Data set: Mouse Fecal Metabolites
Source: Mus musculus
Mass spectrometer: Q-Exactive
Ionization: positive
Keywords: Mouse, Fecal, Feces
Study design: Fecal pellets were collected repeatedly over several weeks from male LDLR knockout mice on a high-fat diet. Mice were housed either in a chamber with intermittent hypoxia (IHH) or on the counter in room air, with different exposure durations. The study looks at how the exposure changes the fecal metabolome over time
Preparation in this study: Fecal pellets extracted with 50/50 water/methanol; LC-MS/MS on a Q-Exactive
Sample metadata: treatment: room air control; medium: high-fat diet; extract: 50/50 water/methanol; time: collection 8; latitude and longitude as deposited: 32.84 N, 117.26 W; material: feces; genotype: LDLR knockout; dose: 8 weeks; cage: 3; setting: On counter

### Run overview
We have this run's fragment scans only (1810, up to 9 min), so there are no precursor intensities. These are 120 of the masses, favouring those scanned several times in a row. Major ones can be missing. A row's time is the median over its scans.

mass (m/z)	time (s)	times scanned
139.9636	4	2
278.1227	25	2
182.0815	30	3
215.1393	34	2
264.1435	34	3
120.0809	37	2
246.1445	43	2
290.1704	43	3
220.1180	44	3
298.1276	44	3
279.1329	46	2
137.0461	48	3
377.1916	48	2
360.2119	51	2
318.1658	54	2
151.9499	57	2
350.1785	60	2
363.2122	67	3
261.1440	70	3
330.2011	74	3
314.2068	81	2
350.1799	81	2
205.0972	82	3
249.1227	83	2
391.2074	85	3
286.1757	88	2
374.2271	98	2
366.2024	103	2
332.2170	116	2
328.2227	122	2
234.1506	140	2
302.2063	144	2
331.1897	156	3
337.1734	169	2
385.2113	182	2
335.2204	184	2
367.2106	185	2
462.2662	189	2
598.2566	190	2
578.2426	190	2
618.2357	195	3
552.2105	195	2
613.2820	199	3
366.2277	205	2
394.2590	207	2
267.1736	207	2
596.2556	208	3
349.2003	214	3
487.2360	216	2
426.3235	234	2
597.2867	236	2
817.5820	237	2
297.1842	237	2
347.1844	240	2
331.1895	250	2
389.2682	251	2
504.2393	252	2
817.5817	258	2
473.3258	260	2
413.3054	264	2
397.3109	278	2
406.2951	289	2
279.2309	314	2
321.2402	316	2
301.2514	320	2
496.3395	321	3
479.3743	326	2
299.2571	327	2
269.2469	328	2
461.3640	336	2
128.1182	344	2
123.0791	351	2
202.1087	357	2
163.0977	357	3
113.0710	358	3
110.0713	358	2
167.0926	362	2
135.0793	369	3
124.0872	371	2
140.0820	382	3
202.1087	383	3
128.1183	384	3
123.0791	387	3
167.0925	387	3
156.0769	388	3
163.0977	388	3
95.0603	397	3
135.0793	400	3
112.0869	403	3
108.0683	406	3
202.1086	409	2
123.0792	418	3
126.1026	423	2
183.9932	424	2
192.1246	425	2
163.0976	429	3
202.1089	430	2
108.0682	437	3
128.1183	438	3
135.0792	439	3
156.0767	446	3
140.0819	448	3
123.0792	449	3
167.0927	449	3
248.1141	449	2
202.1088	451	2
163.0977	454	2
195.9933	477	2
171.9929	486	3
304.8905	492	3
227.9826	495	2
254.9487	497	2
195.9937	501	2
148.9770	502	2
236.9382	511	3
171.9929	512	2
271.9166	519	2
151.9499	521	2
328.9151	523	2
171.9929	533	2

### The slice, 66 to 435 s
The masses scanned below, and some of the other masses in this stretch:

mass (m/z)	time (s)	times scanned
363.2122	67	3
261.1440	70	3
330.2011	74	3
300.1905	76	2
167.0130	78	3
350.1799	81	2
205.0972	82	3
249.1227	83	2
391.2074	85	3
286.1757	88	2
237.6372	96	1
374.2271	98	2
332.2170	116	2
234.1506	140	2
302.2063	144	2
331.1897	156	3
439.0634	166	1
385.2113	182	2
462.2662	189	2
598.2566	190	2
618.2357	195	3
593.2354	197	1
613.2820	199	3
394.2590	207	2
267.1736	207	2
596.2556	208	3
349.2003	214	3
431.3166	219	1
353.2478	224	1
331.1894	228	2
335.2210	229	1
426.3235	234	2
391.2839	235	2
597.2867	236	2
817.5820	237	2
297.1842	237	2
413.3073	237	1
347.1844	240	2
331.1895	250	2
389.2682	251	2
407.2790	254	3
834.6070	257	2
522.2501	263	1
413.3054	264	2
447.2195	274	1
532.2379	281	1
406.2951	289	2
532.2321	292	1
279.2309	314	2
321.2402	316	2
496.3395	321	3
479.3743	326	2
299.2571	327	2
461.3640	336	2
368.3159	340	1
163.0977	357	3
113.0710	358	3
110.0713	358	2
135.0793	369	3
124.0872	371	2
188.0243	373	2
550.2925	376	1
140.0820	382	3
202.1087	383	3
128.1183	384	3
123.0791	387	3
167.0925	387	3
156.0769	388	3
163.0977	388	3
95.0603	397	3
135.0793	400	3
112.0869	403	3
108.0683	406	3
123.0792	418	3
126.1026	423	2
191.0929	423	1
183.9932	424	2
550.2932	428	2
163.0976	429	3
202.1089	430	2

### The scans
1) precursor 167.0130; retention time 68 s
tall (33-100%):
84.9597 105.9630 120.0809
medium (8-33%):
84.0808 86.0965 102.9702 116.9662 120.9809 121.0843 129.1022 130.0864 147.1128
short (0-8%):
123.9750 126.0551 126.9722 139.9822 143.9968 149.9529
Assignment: Likely inorganic or metal-containing ion. This scan alone may not settle the call.

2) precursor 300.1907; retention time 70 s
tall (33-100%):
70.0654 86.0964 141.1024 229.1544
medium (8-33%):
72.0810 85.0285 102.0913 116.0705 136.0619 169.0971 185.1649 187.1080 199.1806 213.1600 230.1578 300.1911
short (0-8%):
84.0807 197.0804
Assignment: Tentatively Ala-Pro-Ile, CCC(C)C(NC(=O)C1CCCN1C(=O)C(C)N)C(=O)O or a related isomer (C14H25N3O4, [M+H]+). Class: Carboxylic acids and derivatives.
Possible structures for C14H25N3O4 [M+H]+ (probability):
  Ala-Pro-Ile, CCC(C)C(NC(=O)C1CCCN1C(=O)C(C)N)C(=O)O: 10%
  Ala-Pro-Leu, CC(C)CC(NC(=O)C1CCCN1C(=O)C(C)N)C(=O)O: 5%
  not listed: 85%
Annotated peaks:
  m/z 300.1911 C14H26N3O4+ (precursor)
  m/z 229.1544 C11H21N2O3+ (loss of C3H5NO)
  m/z 213.1600 C11H21N2O2+ (loss of C3H5NO2)
  m/z 199.1806 C11H23N2O+
  m/z 197.0804 C10H13O4+
  m/z 187.1080 C8H15N2O3+
  m/z 185.1649 C10H21N2O+
  m/z 169.0971 C8H13N2O2+
  m/z 141.1024 C7H13N2O+
  m/z 116.0705 C5H10NO2+
  m/z 102.0913 C5H12NO+
  m/z 86.0964 C5H12N+
  m/z 85.0285 C4H5O2+
  m/z 84.0807 C5H10N+
  m/z 72.0810 C4H10N+
  m/z 70.0654 C4H8N+

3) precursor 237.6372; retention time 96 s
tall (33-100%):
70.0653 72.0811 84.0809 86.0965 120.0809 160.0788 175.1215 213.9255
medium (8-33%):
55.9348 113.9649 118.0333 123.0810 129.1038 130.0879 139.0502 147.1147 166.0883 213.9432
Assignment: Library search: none. Formula: undetermined.

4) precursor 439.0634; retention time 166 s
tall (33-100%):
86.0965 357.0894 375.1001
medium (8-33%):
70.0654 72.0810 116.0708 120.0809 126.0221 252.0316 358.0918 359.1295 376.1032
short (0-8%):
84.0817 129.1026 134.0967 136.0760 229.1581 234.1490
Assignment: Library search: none. Formula: undetermined. Fragments with one fitting formula: 136.0760 C8H10NO+, 134.0967 C9H12N+, 129.1026 C6H13N2O+, 120.0809 C8H10N+, 116.0708 C5H10NO2+, 86.0965 C5H12N+, 84.0817 C5H10N+, 72.0810 C4H10N+, 70.0654 C4H8N+. Often a marker: 120.0809 (phenylalanine immonium), 86.0965 (leucine or isoleucine immonium), 70.0654 (proline immonium); isomers are possible.

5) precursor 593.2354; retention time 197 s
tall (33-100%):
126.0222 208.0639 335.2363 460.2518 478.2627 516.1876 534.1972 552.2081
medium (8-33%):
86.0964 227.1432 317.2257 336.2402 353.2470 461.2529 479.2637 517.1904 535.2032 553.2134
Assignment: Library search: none. Formula: undetermined. Fragments with one fitting formula: 86.0964 C5H12N+. Often a marker: 86.0964 (leucine or isoleucine immonium); isomers are possible.

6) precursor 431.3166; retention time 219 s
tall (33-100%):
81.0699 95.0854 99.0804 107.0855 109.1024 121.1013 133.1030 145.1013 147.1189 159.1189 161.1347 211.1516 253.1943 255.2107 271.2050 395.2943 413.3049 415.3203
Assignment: Ion formula C27H43O4+; adduct and structure open.
Annotated peaks:
  m/z 413.3049 C27H41O3+ (loss of H2O)
  m/z 395.2943 C27H39O2+ (loss of 2 H2O)
  m/z 271.2050 C19H27O+
  m/z 255.2107 C19H27+
  m/z 253.1943 C19H25+
  m/z 145.1013 C11H13+
  m/z 121.1013 C9H13+
  m/z 107.0855 C8H11+
  m/z 99.0804 C6H11O+
  m/z 95.0854 C7H11+
  m/z 81.0699 C6H9+

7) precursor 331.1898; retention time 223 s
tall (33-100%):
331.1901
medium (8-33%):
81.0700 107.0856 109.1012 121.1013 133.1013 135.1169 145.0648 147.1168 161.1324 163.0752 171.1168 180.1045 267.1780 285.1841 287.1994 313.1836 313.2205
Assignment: Ion formula C20H27O4+; adduct and structure open.
Annotated peaks:
  m/z 331.1901 C20H27O4+ (precursor)
  m/z 287.1994 C19H27O2+ (loss of CO2)
  m/z 285.1841 C19H25O2+ (loss of CH2O2)
  m/z 171.1168 C13H15+
  m/z 163.0752 C10H11O2+
  m/z 161.1324 C12H17+
  m/z 147.1168 C11H15+
  m/z 145.0648 C10H9O+
  m/z 135.1169 C10H15+
  m/z 133.1013 C10H13+
  m/z 121.1013 C9H13+
  m/z 109.1012 C8H13+
  m/z 107.0856 C8H11+
  m/z 81.0700 C6H9+

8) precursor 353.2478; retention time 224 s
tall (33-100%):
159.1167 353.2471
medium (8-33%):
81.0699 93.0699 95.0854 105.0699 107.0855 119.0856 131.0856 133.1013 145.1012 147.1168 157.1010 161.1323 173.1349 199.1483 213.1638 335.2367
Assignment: Ion formula C24H33O2+; adduct and structure open. Possibly formed in the source.
Annotated peaks:
  m/z 353.2471 C24H33O2+ (precursor)
  m/z 335.2367 C24H31O+ (loss of H2O)
  m/z 213.1638 C16H21+
  m/z 199.1483 C15H19+
  m/z 161.1323 C12H17+
  m/z 159.1167 C12H15+
  m/z 157.1010 C12H13+
  m/z 147.1168 C11H15+
  m/z 145.1012 C11H13+
  m/z 133.1013 C10H13+
  m/z 131.0856 C10H11+
  m/z 119.0856 C9H11+
  m/z 107.0855 C8H11+
  m/z 105.0699 C8H9+
  m/z 95.0854 C7H11+
  m/z 93.0699 C7H9+
  m/z 81.0699 C6H9+

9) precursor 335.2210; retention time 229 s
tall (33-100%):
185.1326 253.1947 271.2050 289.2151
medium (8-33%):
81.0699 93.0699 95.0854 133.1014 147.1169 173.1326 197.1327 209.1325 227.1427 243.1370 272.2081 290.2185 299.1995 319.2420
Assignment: Level 3: related to the [M+H]+ ion of 7beta,18-Dihydroxykaurenolide, C=C1CC23CC1CCC2C1(C)CCCC2(CO)C(=O)OC(C21)C3O, with +H2 (+2.0157 Da). Formula C20H30O4, [M+H]+. The link is tentative.
Annotated peaks:
  m/z 289.2151 C19H29O2+ (loss of CH2O2)
  m/z 271.2050 C19H27O+ (loss of CH2O2 + H2O)
  m/z 253.1947 C19H25+
  m/z 185.1326 C14H17+
  m/z 173.1326 C13H17+
  m/z 147.1169 C11H15+
  m/z 133.1014 C10H13+
  m/z 95.0854 C7H11+
  m/z 93.0699 C7H9+
  m/z 81.0699 C6H9+

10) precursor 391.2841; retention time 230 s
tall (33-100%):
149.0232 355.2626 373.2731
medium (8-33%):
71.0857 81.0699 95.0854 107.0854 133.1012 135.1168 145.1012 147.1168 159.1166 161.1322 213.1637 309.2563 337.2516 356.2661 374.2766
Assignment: Ion formula C24H39O4+; adduct and structure open. Class: Steroids and steroid derivatives.
Annotated peaks:
  m/z 373.2731 C24H37O3+ (loss of H2O)
  m/z 355.2626 C24H35O2+ (loss of 2 H2O)
  m/z 337.2516 C24H33O+ (loss of 3 H2O)
  m/z 309.2563 C23H33+
  m/z 213.1637 C16H21+
  m/z 161.1322 C12H17+
  m/z 159.1166 C12H15+
  m/z 149.0232 C8H5O3+
  m/z 147.1168 C11H15+
  m/z 145.1012 C11H13+
  m/z 135.1168 C10H15+
  m/z 133.1012 C10H13+
  m/z 107.0854 C8H11+
  m/z 95.0854 C7H11+
  m/z 81.0699 C6H9+
  m/z 71.0857 C5H11+

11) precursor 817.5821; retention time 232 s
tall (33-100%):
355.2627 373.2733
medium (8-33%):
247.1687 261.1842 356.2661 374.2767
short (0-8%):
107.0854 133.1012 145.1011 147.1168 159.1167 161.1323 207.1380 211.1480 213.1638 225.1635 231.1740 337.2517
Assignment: Ion formula C48H81O10+; adduct and structure open. Class: Steroids and steroid derivatives.
Annotated peaks:
  m/z 373.2733 C24H37O3+
  m/z 355.2627 C24H35O2+
  m/z 337.2517 C24H33O+
  m/z 261.1842 C17H25O2+
  m/z 247.1687 C16H23O2+
  m/z 231.1740 C16H23O+
  m/z 225.1635 C17H21+
  m/z 213.1638 C16H21+
  m/z 211.1480 C16H19+
  m/z 207.1380 C13H19O2+
  m/z 161.1323 C12H17+
  m/z 159.1167 C12H15+
  m/z 147.1168 C11H15+
  m/z 145.1011 C11H13+
  m/z 133.1012 C10H13+
  m/z 107.0854 C8H11+

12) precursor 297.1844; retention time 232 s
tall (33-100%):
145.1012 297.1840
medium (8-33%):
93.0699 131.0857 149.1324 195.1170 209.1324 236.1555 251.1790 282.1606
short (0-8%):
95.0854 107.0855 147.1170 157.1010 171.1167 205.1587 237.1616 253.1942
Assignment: Ion formula C20H25O2+; adduct and structure open. Class: Prenol lipids.
Annotated peaks:
  m/z 297.1840 C20H25O2+ (precursor)
  m/z 282.1606 C19H22O2+•
  m/z 253.1942 C19H25+ (loss of CO2)
  m/z 251.1790 C19H23+ (loss of CH2O2)
  m/z 236.1555 C18H20+•
  m/z 209.1324 C16H17+ (loss of C4H8O2)
  m/z 205.1587 C14H21O+ (loss of C6H4O)
  m/z 195.1170 C15H15+
  m/z 171.1167 C13H15+
  m/z 157.1010 C12H13+
  m/z 149.1324 C11H17+
  m/z 147.1170 C11H15+
  m/z 145.1012 C11H13+
  m/z 131.0857 C10H11+
  m/z 107.0855 C8H11+
  m/z 95.0854 C7H11+
  m/z 93.0699 C7H9+

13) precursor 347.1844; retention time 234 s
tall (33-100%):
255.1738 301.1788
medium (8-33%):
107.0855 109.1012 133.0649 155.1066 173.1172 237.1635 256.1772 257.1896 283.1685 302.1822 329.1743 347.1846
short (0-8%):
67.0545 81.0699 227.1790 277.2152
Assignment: Ion formula C20H27O5+; adduct and structure open.
Annotated peaks:
  m/z 347.1846 C20H27O5+ (precursor)
  m/z 329.1743 C20H25O4+ (loss of H2O)
  m/z 301.1788 C19H25O3+ (loss of CH2O2)
  m/z 283.1685 C19H23O2+ (loss of CH2O2 + H2O)
  m/z 257.1896 C18H25O+ (loss of C2H2O4)
  m/z 255.1738 C18H23O+ (loss of C2H4O4)
  m/z 237.1635 C18H21+
  m/z 227.1790 C17H23+
  m/z 173.1172 C9H17O3+
  m/z 155.1066 C9H15O2+
  m/z 133.0649 C9H9O+
  m/z 109.1012 C8H13+
  m/z 107.0855 C8H11+
  m/z 81.0699 C6H9+
  m/z 67.0545 C5H7+

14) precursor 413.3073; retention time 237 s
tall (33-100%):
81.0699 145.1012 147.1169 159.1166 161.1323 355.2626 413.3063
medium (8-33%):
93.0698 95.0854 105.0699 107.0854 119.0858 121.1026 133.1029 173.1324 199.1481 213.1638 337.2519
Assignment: Ion formula C27H41O3+; adduct and structure open. Class: Steroids and steroid derivatives.
Possible structures for C27H44O5 [M+H-2H2O]+ (probability):
  CC(=CCCC(C)C1CCC2C3C(O)CC4CC(O)CCC4(C)C3CC(O)C12C)C(=O)O: 12%
  not listed: 88%
Annotated peaks:
  m/z 413.3063 C27H41O3+ (precursor)
  m/z 355.2626 C24H35O2+ (loss of C3H6O)
  m/z 337.2519 C24H33O+ (loss of C3H8O2)
  m/z 213.1638 C16H21+
  m/z 199.1481 C15H19+
  m/z 173.1324 C13H17+
  m/z 161.1323 C12H17+
  m/z 159.1166 C12H15+
  m/z 147.1169 C11H15+
  m/z 145.1012 C11H13+
  m/z 119.0858 C9H11+
  m/z 107.0854 C8H11+
  m/z 105.0699 C8H9+
  m/z 95.0854 C7H11+
  m/z 93.0698 C7H9+
  m/z 81.0699 C6H9+

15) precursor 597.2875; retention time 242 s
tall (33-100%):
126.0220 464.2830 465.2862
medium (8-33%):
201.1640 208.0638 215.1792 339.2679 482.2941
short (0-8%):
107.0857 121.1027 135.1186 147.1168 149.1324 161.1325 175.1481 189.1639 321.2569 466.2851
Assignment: Taurochenodeoxycholic acid 3-sulfate, CC(CCC(=O)NCCS(=O)(=O)O)C1CCC2C3C(O)CC4CC(OS(=O)(=O)O)CCC4(C)C3CCC12C or a close isomer (C26H45NO9S2, [M+NH4]+). Class: Steroids and steroid derivatives.
Possible structures for C26H45NO9S2 [M+NH4]+ (probability):
  Taurochenodeoxycholic acid 3-sulfate, CC(CCC(=O)NCCS(=O)(=O)O)C1CCC2C3C(O)CC4CC(OS(=O)(=O)O)CCC4(C)C3CCC12C: 38%
  Taurochenodeoxycholic acid 7-sulfate, CC(CCC(=O)NCCS(=O)(=O)O)C1CCC2C3C(OS(=O)(=O)O)CC4CC(O)CCC4(C)C3CCC12C: 12%
  taurodeoxycholic acid 3-sulfate, CC(CCC(=O)NCCS(=O)(=O)O)C1CCC2C3CCC4CC(OS(=O)(=O)O)CCC4(C)C3CC(O)C12C: 9%
  not listed: 41%
Annotated peaks:
  m/z 482.2941 C23H48NO5S2+
  m/z 464.2830 C22H42NO9+
  m/z 339.2679 C24H35O+
  m/z 215.1792 C16H23+
  m/z 208.0638 C7H14NO4S+
  m/z 201.1640 C15H21+
  m/z 189.1639 C14H21+
  m/z 175.1481 C13H19+
  m/z 161.1325 C12H17+
  m/z 149.1324 C11H17+
  m/z 147.1168 C11H15+
  m/z 126.0220 C2H8NO3S+
  m/z 107.0857 C8H11+

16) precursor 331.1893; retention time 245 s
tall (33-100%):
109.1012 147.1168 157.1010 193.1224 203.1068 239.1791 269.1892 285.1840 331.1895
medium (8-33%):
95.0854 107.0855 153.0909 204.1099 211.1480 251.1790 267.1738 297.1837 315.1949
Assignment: Ion formula C20H27O4+; adduct and structure open.
Annotated peaks:
  m/z 331.1895 C20H27O4+ (precursor)
  m/z 285.1840 C19H25O2+ (loss of CH2O2)
  m/z 269.1892 C19H25O+ (loss of CH2O3)
  m/z 267.1738 C19H23O+ (loss of CH2O2 + H2O)
  m/z 251.1790 C19H23+ (loss of CH4O4)
  m/z 239.1791 C18H23+ (loss of C2H4O4)
  m/z 211.1480 C16H19+
  m/z 203.1068 C13H15O2+
  m/z 193.1224 C12H17O2+
  m/z 157.1010 C12H13+
  m/z 153.0909 C9H13O2+
  m/z 147.1168 C11H15+
  m/z 109.1012 C8H13+
  m/z 107.0855 C8H11+
  m/z 95.0854 C7H11+

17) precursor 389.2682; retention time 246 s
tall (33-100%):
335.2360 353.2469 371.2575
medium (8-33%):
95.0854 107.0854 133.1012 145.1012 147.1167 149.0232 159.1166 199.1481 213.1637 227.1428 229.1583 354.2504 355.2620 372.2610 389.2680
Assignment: Ion formula C24H37O4+; adduct and structure open. Class: Steroids and steroid derivatives. Possibly formed in the source.
Annotated peaks:
  m/z 389.2680 C24H37O4+ (precursor)
  m/z 371.2575 C24H35O3+ (loss of H2O)
  m/z 353.2469 C24H33O2+ (loss of 2 H2O)
  m/z 335.2360 C24H31O+ (loss of 3 H2O)
  m/z 229.1583 C16H21O+
  m/z 227.1428 C16H19O+
  m/z 213.1637 C16H21+
  m/z 199.1481 C15H19+
  m/z 159.1166 C12H15+
  m/z 149.0232 C8H5O3+
  m/z 147.1167 C11H15+
  m/z 145.1012 C11H13+
  m/z 133.1012 C10H13+
  m/z 107.0854 C8H11+
  m/z 95.0854 C7H11+

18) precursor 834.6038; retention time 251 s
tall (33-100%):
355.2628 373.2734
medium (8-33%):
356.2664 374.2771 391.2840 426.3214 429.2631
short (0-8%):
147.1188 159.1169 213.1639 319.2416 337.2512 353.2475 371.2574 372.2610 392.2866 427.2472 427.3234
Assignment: Ion formula C48H84NO10+; adduct and structure open.
Annotated peaks:
  m/z 429.2631 C26H37O5+
  m/z 427.2472 C26H35O5+
  m/z 426.3214 C24H44NO5+
  m/z 391.2840 C24H39O4+
  m/z 373.2734 C24H37O3+
  m/z 371.2574 C24H35O3+
  m/z 355.2628 C24H35O2+
  m/z 353.2475 C24H33O2+
  m/z 337.2512 C24H33O+
  m/z 159.1169 C12H15+

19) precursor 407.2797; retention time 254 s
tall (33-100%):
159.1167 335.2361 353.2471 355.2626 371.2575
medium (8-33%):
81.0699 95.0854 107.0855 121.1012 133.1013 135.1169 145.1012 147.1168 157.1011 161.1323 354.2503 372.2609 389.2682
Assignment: [M+H]+ of C24H38O5; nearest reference CC(CCC(=O)O)C1CCC2C3C(=O)C(O)C4CC(O)CCC4(C)C3CCC12C, or a close isomer.
Annotated peaks:
  m/z 389.2682 C24H37O4+ (loss of H2O)
  m/z 371.2575 C24H35O3+ (loss of 2 H2O)
  m/z 353.2471 C24H33O2+ (loss of 3 H2O)
  m/z 335.2361 C24H31O+
  m/z 161.1323 C12H17+
  m/z 159.1167 C12H15+
  m/z 157.1011 C12H13+
  m/z 147.1168 C11H15+
  m/z 145.1012 C11H13+
  m/z 135.1169 C10H15+
  m/z 133.1013 C10H13+
  m/z 121.1012 C9H13+
  m/z 107.0855 C8H11+
  m/z 95.0854 C7H11+
  m/z 81.0699 C6H9+

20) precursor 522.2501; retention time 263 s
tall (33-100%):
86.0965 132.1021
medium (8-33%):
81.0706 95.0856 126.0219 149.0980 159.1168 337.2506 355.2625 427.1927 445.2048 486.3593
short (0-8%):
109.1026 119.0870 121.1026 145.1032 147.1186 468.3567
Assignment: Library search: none. Formula: undetermined. Fragments with one fitting formula: 159.1168 C12H15+, 132.1021 C6H14NO2+, 95.0856 C7H11+, 86.0965 C5H12N+, 81.0706 C6H9+. Often a marker: 86.0965 (leucine or isoleucine immonium); isomers are possible.

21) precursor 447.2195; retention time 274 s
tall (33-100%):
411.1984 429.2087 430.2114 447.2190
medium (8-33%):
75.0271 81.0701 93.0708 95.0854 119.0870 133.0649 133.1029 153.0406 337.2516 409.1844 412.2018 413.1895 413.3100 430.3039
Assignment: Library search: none. Formula: undetermined. Mass differences fit H2O to 429.2087, 2 H2O to 411.1984. Fragments with one fitting formula: 95.0854 C7H11+, 93.0708 C7H9+, 81.0701 C6H9+.

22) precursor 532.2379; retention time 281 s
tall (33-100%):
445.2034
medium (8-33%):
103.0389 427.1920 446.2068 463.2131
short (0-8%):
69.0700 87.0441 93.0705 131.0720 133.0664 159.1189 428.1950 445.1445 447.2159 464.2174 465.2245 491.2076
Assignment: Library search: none. Formula: undetermined. Fragments with one fitting formula: 103.0389 C4H7O3+, 69.0700 C5H9+.

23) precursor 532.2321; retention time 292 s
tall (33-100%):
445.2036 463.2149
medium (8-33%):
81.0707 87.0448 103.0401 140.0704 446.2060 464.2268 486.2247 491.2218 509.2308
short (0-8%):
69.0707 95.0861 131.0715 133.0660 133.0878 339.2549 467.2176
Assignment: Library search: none. Formula: undetermined. Fragments with one fitting formula: 87.0448 C4H7O2+, 81.0707 C6H9+.

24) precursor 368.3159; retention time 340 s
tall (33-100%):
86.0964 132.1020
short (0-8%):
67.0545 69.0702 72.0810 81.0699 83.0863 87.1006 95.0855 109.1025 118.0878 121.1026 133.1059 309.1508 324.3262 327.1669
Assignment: [M+H]+ of FA 16:1 amide of leucine, C22H41NO3.
Annotated peaks:
  m/z 324.3262 C21H42NO+ (loss of CO2)
  m/z 132.1020 C6H14NO2+
  m/z 95.0855 C7H11+
  m/z 86.0964 C5H12N+
  m/z 81.0699 C6H9+
  m/z 72.0810 C4H10N+
  m/z 69.0702 C5H9+

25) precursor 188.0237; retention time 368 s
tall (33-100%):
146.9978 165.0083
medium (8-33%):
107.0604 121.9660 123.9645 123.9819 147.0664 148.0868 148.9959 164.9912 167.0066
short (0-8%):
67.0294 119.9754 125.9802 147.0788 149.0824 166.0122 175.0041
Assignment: Probably not a sample metabolite as such: iron adduct ion, FeC5H12N2O2+.

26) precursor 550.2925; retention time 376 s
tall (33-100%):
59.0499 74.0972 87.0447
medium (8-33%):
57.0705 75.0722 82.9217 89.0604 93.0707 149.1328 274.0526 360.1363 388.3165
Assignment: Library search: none. Formula: undetermined. Fragments with one fitting formula: 149.1328 C11H17+, 93.0707 C7H9+, 89.0604 C4H9O2+, 87.0447 C4H7O2+, 74.0972 C4H12N+, 59.0499 C3H7O+, 57.0705 C4H9+. Often a marker: 89.0604 (polyethylene glycol unit); isomers are possible.

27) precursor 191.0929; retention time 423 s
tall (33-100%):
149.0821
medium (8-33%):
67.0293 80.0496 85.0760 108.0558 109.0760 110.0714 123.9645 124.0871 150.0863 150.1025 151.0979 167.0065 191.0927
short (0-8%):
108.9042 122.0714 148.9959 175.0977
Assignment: Likely formula C9H10N4O ([M+H]+, ion C9H11N4O+).
Annotated peaks:
  m/z 191.0927 C9H11N4O+ (precursor)
  m/z 149.0821 C7H9N4+ (loss of C2H2O)
  m/z 124.0871 C6H10N3+ (loss of C3HNO)
  m/z 122.0714 C6H8N3+ (loss of C3H3NO)
  m/z 110.0714 C5H8N3+ (loss of C4H3NO)
  m/z 109.0760 C6H9N2+ (loss of C3H2N2O)
  m/z 108.0558 C5H6N3+ (loss of C4H5NO)
  m/z 80.0496 C5H6N+
  m/z 67.0293 C3H3N2+

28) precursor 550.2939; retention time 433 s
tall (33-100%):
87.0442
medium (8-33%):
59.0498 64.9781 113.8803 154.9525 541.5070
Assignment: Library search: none. Formula candidates: C29H45NO7P+, score 0.13. Fragments with one fitting formula: 87.0442 C4H7O2+, 59.0498 C3H7O+.

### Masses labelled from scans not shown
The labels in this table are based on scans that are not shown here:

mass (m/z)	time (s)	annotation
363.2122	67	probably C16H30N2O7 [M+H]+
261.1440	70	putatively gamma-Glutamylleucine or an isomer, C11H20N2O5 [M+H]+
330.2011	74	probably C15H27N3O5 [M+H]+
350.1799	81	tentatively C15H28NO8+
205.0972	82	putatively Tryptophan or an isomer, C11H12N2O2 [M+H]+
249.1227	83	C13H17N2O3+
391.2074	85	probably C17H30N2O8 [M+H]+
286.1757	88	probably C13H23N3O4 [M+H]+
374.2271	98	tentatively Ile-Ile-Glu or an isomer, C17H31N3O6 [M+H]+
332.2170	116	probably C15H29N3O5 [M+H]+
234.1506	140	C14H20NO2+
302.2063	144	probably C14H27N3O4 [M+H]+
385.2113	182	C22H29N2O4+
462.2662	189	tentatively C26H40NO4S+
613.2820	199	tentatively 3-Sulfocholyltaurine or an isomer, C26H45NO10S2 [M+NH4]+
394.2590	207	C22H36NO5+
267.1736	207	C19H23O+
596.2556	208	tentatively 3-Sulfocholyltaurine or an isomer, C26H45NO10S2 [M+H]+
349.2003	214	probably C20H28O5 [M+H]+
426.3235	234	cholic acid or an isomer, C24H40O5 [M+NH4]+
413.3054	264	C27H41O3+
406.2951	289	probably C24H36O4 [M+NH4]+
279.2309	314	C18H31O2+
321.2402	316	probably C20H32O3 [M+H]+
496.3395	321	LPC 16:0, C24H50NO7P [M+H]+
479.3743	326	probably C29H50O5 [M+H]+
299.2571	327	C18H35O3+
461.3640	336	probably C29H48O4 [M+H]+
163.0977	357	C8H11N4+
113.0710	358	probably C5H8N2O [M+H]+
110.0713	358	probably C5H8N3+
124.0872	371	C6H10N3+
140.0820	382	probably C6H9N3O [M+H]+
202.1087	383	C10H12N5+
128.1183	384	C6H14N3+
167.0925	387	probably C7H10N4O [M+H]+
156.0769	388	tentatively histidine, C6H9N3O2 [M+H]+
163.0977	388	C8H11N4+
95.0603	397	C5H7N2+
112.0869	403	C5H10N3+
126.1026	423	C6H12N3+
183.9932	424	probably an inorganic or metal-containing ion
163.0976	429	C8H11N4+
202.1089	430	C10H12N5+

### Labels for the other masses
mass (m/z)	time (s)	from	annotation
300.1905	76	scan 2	tentatively Ala-Pro-Ile or an isomer, C14H25N3O4 [M+H]+
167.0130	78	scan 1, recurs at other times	probably an inorganic or metal-containing ion (perhaps background, or a peak's tail)
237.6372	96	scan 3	not assigned
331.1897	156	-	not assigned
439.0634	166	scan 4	not assigned
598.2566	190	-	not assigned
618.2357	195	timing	probably [M+Na]+ of the molecule that gives 613.2820 (tentatively 3-Sulfocholyltaurine or an isomer)
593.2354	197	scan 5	not assigned
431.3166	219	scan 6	C27H43O4+
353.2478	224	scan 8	C24H33O2+
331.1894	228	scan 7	C20H27O4+
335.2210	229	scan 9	probably C20H30O4 [M+H]+
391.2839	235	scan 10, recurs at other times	C24H39O4+ (perhaps background, or a peak's tail)
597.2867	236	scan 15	Taurochenodeoxycholic acid 3-sulfate or an isomer, C26H45NO9S2 [M+NH4]+
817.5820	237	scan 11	C48H81O10+
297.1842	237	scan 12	C20H25O2+
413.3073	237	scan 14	C27H41O3+
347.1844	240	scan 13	C20H27O5+
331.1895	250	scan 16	C20H27O4+
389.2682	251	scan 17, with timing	probably [M+H-H2O]+ of the molecule that gives 407.2790 (C24H38O5)
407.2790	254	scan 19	tentatively CC(CCC(=O)O)C1CCC2C3C(=O)C(O)C4CC(O)CCC4(C)C3CCC12C or an isomer, C24H38O5 [M+H]+
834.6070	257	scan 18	C48H84NO10+
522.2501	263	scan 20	not assigned
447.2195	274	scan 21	not assigned
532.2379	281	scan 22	not assigned
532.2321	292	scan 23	not assigned
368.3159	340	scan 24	FA 16:1 amide of leucine, C22H41NO3 [M+H]+
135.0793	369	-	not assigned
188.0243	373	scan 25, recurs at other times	probably an iron adduct ion (perhaps background, or a peak's tail)
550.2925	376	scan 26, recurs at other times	not assigned (perhaps background, or a peak's tail)
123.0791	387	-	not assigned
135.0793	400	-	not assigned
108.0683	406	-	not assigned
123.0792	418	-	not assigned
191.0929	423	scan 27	probably C9H10N4O [M+H]+
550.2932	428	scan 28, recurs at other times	not assigned (perhaps background, or a peak's tail)

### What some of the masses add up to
- At 199 s, 2 masses probably come from one molecule, tentatively 3-Sulfocholyltaurine or an isomer (C26H45NO10S2): 613.2820 [M+NH4]+ and 618.2357 [M+Na]+.
- At 254 s, 2 masses probably come from one molecule, tentatively CC(CCC(=O)O)C1CCC2C3C(=O)C(O)C4CC(O)CCC4(C)C3CCC12C or an isomer (C24H38O5): 407.2790 [M+H]+ and 389.2682 [M+H-H2O]+.